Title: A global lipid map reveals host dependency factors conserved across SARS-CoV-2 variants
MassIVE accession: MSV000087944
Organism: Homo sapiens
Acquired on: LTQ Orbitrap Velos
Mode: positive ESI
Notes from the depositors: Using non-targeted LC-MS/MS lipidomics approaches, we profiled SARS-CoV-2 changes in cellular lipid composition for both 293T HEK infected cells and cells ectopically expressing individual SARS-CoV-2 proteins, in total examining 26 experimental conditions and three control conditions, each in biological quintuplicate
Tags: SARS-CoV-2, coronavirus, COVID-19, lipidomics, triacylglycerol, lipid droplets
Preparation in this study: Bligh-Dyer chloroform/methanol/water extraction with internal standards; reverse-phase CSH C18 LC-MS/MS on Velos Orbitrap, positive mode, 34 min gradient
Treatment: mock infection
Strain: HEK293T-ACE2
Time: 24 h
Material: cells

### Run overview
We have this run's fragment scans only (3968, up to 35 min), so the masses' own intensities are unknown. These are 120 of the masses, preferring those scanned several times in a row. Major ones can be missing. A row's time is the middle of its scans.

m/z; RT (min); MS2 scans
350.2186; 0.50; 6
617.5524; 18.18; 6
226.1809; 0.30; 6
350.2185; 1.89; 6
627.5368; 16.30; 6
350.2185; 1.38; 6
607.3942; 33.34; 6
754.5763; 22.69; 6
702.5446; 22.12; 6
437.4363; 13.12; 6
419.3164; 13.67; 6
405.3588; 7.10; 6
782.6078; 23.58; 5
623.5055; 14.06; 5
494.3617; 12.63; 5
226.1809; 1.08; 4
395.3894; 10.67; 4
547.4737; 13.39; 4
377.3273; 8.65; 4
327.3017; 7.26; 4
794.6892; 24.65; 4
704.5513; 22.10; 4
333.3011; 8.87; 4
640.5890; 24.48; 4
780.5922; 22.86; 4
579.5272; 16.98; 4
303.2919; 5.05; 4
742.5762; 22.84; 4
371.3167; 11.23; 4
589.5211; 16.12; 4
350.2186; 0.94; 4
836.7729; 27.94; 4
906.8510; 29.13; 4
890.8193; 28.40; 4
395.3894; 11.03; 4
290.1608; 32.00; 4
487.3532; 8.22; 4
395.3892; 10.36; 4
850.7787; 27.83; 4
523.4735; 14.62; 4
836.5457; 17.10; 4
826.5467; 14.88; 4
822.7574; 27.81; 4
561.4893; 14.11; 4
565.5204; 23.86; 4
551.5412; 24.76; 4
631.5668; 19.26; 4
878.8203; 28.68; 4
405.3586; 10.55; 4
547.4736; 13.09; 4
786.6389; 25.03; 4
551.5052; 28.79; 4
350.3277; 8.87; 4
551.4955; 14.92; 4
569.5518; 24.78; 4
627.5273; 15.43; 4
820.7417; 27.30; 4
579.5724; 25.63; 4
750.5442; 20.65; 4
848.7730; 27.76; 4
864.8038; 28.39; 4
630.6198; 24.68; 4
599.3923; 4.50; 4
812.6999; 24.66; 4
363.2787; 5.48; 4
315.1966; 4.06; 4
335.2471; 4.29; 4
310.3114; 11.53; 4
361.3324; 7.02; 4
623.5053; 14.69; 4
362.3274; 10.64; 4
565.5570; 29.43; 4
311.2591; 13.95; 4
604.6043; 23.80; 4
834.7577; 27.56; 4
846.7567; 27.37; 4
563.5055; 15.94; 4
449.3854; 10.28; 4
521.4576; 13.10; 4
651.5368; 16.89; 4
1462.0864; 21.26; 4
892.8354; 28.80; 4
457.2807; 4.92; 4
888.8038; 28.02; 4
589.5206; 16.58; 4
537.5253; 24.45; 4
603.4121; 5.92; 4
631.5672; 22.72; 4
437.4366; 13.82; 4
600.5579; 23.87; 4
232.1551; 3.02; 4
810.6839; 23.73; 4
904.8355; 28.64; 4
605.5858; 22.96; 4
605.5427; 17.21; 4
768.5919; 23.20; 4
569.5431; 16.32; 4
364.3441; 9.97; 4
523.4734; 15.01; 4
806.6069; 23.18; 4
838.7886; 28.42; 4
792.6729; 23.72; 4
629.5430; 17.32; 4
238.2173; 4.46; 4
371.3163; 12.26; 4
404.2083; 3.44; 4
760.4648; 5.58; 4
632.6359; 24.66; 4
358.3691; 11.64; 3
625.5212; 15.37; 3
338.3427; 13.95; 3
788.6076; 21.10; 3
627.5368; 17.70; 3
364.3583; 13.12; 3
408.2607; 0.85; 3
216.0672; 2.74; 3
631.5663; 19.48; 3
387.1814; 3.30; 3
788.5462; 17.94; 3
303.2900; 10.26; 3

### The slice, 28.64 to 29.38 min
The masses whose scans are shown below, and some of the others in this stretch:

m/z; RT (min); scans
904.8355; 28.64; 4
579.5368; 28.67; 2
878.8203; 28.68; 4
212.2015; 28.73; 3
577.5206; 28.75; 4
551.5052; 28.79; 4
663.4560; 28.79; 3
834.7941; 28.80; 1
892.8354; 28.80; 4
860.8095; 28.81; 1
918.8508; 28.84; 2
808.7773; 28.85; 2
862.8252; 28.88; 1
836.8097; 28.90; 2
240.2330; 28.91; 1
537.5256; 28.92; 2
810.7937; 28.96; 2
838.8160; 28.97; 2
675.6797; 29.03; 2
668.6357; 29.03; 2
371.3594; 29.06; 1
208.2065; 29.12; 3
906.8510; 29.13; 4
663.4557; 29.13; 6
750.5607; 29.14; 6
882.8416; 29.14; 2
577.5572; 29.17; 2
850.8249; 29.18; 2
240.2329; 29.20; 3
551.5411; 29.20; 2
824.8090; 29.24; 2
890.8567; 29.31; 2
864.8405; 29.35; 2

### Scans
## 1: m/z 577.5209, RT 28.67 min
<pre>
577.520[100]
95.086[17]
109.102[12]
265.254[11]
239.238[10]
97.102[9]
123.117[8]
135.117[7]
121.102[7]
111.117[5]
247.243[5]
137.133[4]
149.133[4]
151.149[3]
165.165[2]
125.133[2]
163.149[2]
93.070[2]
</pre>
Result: The ion is C37H69O4+. Estimated probability 1.00.
Peak formulas, by exact mass: m/z 577.520 C37H69O4+ (precursor); m/z 265.254 C18H33O+; m/z 247.243 C18H31+; m/z 239.238 C16H31O+; m/z 165.165 C12H21+; m/z 163.149 C12H19+; m/z 151.149 C11H19+; m/z 149.133 C11H17+; m/z 137.133 C10H17+; m/z 135.117 C10H15+; m/z 125.133 C9H17+; m/z 123.117 C9H15+; m/z 121.102 C9H13+; m/z 111.117 C8H15+; m/z 109.102 C8H13+; m/z 97.102 C7H13+; m/z 95.086 C7H11+; m/z 93.070 C7H9+

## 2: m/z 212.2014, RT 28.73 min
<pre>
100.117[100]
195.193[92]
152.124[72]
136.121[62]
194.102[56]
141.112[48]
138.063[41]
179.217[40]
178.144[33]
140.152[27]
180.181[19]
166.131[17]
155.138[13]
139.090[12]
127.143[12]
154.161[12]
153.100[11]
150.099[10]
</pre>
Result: Best ion formula, uncertain: C13H26NO+. Some main peaks are unassigned, so the spectrum may be mixed.

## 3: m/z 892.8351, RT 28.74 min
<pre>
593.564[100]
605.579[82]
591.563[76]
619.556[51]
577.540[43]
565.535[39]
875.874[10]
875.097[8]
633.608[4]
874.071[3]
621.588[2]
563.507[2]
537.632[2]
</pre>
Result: The ion is C56H110NO6+. Estimated probability 0.98. Likely class: Glycerolipids. A better scan would help confirm this.
Peak formulas, by exact mass: m/z 619.556 C39H73NO4+•

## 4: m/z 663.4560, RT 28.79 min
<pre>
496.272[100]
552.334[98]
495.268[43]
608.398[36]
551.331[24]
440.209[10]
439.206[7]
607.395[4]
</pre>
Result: [M+H]+ of C42H63O4P, probably Tris(2,4-di-tert-butylphenyl)phosphate, CC(C)(C)c1ccc(OP(=O)(Oc2ccc(C(C)(C)C)cc2C(C)(C)C)Oc2ccc(C(C)(C)C)cc2C(C)(C)C)c(C(C)(C)C)c1.

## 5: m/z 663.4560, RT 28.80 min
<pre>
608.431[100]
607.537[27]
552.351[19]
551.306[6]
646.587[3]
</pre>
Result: The ion is C42H64O4P+. A better scan would help confirm this.

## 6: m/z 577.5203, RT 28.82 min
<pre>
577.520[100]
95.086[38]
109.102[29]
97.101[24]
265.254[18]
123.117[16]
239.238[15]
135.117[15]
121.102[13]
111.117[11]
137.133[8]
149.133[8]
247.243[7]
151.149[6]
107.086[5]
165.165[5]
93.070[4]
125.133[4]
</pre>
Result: The ion is C37H69O4+. Estimated probability 1.00. Likely class: Glycerolipids.
Peak formulas, by exact mass: m/z 577.520 C37H69O4+ (precursor); m/z 265.254 C18H33O+; m/z 247.243 C18H31+; m/z 239.238 C16H31O+; m/z 165.165 C12H21+; m/z 151.149 C11H19+; m/z 149.133 C11H17+; m/z 137.133 C10H17+; m/z 135.117 C10H15+; m/z 125.133 C9H17+; m/z 123.117 C9H15+; m/z 121.102 C9H13+; m/z 111.117 C8H15+; m/z 109.102 C8H13+; m/z 107.086 C8H11+; m/z 97.101 C7H13+; m/z 95.086 C7H11+; m/z 93.070 C7H9+

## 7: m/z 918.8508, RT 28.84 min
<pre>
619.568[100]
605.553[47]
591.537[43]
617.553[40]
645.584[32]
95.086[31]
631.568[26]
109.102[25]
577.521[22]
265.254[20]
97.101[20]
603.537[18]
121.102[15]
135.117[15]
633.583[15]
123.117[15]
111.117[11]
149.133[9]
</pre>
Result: Lipid: TG 55:2 (C58H108O6, [M+NH4]+).
Peak formulas, by exact mass: m/z 645.584 C42H77O4+; m/z 633.583 C41H77O4+; m/z 631.568 C41H75O4+; m/z 619.568 C40H75O4+; m/z 617.553 C40H73O4+; m/z 605.553 C39H73O4+; m/z 603.537 C39H71O4+; m/z 591.537 C38H71O4+; m/z 577.521 C37H69O4+; m/z 265.254 C18H33O+; m/z 149.133 C11H17+; m/z 135.117 C10H15+; m/z 123.117 C9H15+; m/z 121.102 C9H13+; m/z 111.117 C8H15+; m/z 109.102 C8H13+; m/z 97.101 C7H13+; m/z 95.086 C7H11+

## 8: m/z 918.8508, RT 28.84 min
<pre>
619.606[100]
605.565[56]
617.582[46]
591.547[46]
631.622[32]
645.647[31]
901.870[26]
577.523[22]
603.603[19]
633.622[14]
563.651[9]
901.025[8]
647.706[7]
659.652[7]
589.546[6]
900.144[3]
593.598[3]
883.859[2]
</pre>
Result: Ion C58H112NO6+, likely [M+NH4]+ of C58H108O6; structure open.

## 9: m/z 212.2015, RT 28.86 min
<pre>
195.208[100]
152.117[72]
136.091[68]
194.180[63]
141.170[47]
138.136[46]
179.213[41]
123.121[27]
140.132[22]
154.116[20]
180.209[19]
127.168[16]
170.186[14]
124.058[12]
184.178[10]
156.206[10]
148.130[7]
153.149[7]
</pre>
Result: Best ion formula, uncertain: C13H26NO+. Some main peaks are unassigned, so the spectrum may be mixed.

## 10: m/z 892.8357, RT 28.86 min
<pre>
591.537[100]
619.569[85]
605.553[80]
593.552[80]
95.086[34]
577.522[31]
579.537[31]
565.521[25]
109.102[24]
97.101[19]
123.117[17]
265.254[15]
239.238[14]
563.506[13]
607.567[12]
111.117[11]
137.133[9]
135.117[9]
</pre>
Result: Level 3: TG 53:1 | C56H106O6 | [M+NH4]+.
Peak formulas, by exact mass: m/z 619.569 C40H75O4+; m/z 607.567 C39H75O4+; m/z 605.553 C39H73O4+; m/z 593.552 C38H73O4+; m/z 591.537 C38H71O4+; m/z 579.537 C37H71O4+; m/z 577.522 C37H69O4+; m/z 565.521 C36H69O4+; m/z 563.506 C36H67O4+; m/z 265.254 C18H33O+; m/z 239.238 C16H31O+; m/z 137.133 C10H17+; m/z 135.117 C10H15+; m/z 123.117 C9H15+; m/z 111.117 C8H15+; m/z 109.102 C8H13+; m/z 97.101 C7H13+; m/z 95.086 C7H11+

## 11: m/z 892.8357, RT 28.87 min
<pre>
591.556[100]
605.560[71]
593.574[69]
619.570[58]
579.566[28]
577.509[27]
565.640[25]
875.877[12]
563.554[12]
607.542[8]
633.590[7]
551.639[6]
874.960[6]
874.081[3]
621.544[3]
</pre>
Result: The ion is C56H110NO6+.

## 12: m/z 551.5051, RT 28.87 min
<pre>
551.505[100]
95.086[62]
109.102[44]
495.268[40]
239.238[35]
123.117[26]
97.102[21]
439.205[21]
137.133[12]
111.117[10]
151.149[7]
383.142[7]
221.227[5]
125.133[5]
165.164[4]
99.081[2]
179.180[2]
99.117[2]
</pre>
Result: The ion is C35H67O4+. Estimated probability 1.00. Likely class: Glycerolipids.
Peak formulas, by exact mass: m/z 551.505 C35H67O4+ (precursor); m/z 239.238 C16H31O+; m/z 221.227 C16H29+; m/z 165.164 C12H21+; m/z 151.149 C11H19+; m/z 137.133 C10H17+; m/z 125.133 C9H17+; m/z 123.117 C9H15+; m/z 111.117 C8H15+; m/z 109.102 C8H13+; m/z 97.102 C7H13+; m/z 95.086 C7H11+

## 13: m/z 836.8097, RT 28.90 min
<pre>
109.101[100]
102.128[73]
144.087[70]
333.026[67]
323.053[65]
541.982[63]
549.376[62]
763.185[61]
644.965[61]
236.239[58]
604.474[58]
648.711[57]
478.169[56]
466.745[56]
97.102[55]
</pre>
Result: Best ion formula, uncertain: C53H106NO5+.

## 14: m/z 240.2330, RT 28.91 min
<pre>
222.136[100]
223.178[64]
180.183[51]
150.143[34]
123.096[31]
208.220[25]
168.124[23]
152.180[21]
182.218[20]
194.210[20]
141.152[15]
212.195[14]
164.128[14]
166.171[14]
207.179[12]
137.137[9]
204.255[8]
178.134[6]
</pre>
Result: Best ion formula, uncertain: C15H30NO+. Some main peaks are unassigned, so the spectrum may be mixed.

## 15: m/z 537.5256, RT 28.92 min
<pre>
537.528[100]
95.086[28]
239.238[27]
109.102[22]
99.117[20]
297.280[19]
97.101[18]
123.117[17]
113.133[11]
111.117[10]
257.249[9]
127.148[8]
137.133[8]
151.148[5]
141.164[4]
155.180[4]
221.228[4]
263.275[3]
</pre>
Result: Tentative formulas, best first: C35H69O3+, score 0.87. Top candidate: [M+H]+ of C35H68O3. If C35H69O3+: fragment formulas: 297.280 C19H37O2+, 263.275 C19H35+, 257.249 C16H33O2+, 239.238 C16H31O+, 155.180 C11H23+, 151.148 C11H19+, 141.164 C10H21+, 137.133 C10H17+, 127.148 C9H19+, 123.117 C9H15+, 113.133 C8H17+, 111.117 C8H15+, 109.102 C8H13+, 99.117 C7H15+, 97.101 C7H13+, 95.086 C7H11+. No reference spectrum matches.

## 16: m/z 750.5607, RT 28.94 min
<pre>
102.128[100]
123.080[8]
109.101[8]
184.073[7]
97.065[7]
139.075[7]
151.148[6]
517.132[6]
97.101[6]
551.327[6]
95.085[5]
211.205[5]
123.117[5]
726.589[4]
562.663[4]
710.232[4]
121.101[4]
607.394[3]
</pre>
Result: Small ions: 151.148 C11H19+, 109.101 C8H13+, 102.128 C6H16N+, 97.101 C7H13+, 95.085 C7H11+. No confident formula. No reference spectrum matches.

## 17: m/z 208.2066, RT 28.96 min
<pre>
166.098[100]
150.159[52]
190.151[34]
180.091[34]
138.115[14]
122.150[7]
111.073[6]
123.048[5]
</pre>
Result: Best ion formula, uncertain: C14H26N+. Some main peaks are unassigned, so the spectrum may be mixed.

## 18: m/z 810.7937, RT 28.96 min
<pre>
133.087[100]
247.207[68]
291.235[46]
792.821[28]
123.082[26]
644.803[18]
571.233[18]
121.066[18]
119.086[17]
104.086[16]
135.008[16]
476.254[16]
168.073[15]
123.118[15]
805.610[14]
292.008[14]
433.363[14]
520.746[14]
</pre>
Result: Ion C51H104NO5+, likely [M+NH4]+ of C51H100O5; structure open. Estimated probability 0.77.
Peak formulas, by exact mass: m/z 247.207 C17H27O+; m/z 123.118 C9H15+; m/z 123.082 C8H11O+; m/z 121.066 C8H9O+; m/z 119.086 C9H11+

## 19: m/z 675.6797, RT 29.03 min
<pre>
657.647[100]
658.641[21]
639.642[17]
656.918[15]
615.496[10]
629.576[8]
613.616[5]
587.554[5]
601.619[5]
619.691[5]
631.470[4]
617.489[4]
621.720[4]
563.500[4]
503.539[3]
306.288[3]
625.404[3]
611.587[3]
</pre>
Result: Reads as inorganic or metal-containing ion. Estimated probability 0.65.

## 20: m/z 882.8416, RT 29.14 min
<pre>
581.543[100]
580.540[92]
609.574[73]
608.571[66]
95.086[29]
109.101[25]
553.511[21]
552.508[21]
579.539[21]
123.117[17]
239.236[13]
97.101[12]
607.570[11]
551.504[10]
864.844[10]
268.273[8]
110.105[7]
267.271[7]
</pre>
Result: Best ion formula, uncertain: C55H110NO6+. The selected precursor is its M+2 isotope peak.

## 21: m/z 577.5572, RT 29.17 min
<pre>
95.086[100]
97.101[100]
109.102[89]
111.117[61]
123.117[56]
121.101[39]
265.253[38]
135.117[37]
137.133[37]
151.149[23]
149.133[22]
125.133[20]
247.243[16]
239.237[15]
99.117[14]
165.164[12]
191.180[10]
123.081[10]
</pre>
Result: Precursor ion composition C38H73O3+; no structure assigned.
Peak formulas, by exact mass: m/z 265.253 C18H33O+; m/z 247.243 C18H31+; m/z 239.237 C16H31O+; m/z 191.180 C14H23+; m/z 165.164 C12H21+; m/z 151.149 C11H19+; m/z 149.133 C11H17+; m/z 137.133 C10H17+; m/z 135.117 C10H15+; m/z 125.133 C9H17+; m/z 123.117 C9H15+; m/z 123.081 C8H11O+; m/z 121.101 C9H13+; m/z 111.117 C8H15+; m/z 109.102 C8H13+; m/z 99.117 C7H15+; m/z 97.101 C7H13+; m/z 95.086 C7H11+

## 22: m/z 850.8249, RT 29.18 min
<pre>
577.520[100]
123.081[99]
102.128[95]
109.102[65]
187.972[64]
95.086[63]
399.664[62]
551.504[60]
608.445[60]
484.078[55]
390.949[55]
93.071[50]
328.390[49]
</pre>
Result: Best ion formula, uncertain: C54H108NO5+.

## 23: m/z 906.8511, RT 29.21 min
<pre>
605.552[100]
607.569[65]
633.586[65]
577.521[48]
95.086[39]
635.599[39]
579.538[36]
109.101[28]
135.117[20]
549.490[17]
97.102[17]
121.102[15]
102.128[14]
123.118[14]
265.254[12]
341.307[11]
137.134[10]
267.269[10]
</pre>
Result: The ion is C57H112NO6+. Estimated probability 1.00. Likely class: Glycerolipids.
Peak formulas, by exact mass: m/z 635.599 C41H79O4+; m/z 633.586 C41H77O4+; m/z 607.569 C39H75O4+; m/z 605.552 C39H73O4+; m/z 579.538 C37H71O4+; m/z 577.521 C37H69O4+; m/z 549.490 C35H65O4+; m/z 341.307 C21H41O3+; m/z 267.269 C18H35O+; m/z 265.254 C18H33O+; m/z 137.134 C10H17+; m/z 135.117 C10H15+; m/z 123.118 C9H15+; m/z 121.102 C9H13+; m/z 109.101 C8H13+; m/z 97.102 C7H13+; m/z 95.086 C7H11+

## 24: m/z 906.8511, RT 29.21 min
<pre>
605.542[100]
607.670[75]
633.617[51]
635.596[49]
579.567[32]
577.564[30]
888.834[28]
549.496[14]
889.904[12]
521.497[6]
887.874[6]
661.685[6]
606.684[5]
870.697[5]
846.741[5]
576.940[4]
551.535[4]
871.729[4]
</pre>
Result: The ion is C57H112NO6+.

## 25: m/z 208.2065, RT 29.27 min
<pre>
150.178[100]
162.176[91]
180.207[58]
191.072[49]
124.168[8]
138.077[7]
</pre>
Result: Best ion formula, uncertain: C14H26N+. Some main peaks are unassigned, so the spectrum may be mixed.

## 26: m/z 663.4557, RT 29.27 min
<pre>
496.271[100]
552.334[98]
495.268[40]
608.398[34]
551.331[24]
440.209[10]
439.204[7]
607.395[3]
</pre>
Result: [M+H]+ of C42H63O4P, probably Tris(2,4-di-tert-butylphenyl)phosphate, CC(C)(C)c1ccc(OP(=O)(Oc2ccc(C(C)(C)C)cc2C(C)(C)C)Oc2ccc(C(C)(C)C)cc2C(C)(C)C)c(C(C)(C)C)c1.

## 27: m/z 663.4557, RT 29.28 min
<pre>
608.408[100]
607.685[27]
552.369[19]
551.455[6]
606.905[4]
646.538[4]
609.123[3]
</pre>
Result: The ion is C42H64O4P+. A better scan would help confirm this.

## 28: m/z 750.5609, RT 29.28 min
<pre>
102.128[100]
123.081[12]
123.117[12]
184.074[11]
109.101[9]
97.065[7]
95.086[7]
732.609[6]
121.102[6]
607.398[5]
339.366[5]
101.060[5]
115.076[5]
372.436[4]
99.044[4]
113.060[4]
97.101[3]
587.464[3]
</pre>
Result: Small ions: 123.117 C9H15+, 123.081 C8H11O+, 121.102 C9H13+, 115.076 C6H11O2+, 109.101 C8H13+, 102.128 C6H16N+, 101.060 C5H9O2+, 95.086 C7H11+. No confident formula. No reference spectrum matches.

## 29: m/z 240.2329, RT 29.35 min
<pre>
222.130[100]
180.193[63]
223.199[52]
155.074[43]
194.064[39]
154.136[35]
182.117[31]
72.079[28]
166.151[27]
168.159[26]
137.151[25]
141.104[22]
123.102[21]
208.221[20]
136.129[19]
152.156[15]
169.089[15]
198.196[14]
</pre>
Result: Best ion formula, uncertain: C15H30NO+. Some main peaks are unassigned, so the spectrum may be mixed.

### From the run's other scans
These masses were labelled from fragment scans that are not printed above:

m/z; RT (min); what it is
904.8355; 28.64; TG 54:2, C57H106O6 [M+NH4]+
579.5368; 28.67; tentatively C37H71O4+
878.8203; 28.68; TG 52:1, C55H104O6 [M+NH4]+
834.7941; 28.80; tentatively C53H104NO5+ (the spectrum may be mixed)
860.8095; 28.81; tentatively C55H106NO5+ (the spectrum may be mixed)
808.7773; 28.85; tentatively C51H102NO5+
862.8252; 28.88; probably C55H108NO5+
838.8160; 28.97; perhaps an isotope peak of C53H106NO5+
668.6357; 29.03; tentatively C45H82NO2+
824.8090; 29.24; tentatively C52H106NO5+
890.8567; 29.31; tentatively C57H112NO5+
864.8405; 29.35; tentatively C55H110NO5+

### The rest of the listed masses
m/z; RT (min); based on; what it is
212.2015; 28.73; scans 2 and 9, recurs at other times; tentatively C13H26NO+ (the spectrum may be mixed) (perhaps background, or a peak's tail)
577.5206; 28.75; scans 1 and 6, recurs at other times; C37H69O4+ (perhaps background, or a peak's tail)
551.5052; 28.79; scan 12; C35H67O4+
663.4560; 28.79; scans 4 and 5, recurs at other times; likely Tris(2,4-di-tert-butylphenyl)phosphate, C42H63O4P [M+H]+, usually a lab contaminant (perhaps background, or a peak's tail)
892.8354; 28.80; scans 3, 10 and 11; TG 53:1, C56H106O6 [M+NH4]+
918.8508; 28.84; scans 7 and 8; TG 55:2, C58H108O6 [M+NH4]+
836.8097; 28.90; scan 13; tentatively C53H106NO5+
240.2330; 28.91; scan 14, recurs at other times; tentatively C15H30NO+ (the spectrum may be mixed) (perhaps background, or a peak's tail)
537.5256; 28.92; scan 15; unknown
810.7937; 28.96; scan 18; probably C51H100O5 [M+NH4]+
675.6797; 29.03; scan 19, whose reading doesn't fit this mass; unknown
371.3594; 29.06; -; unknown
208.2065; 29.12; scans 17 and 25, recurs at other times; tentatively C14H26N+ (the spectrum may be mixed) (perhaps background, or a peak's tail)
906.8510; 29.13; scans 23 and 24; C57H112NO6+
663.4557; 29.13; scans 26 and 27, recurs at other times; likely Tris(2,4-di-tert-butylphenyl)phosphate, C42H63O4P [M+H]+, usually a lab contaminant (perhaps background, or a peak's tail)
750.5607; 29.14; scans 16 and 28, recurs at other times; unknown (perhaps background, or a peak's tail)
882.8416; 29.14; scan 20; perhaps an isotope peak of C55H110NO6+
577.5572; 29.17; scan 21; C38H73O3+
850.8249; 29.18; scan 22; tentatively C54H108NO5+
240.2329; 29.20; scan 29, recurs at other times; tentatively C15H30NO+ (the spectrum may be mixed) (perhaps background, or a peak's tail)
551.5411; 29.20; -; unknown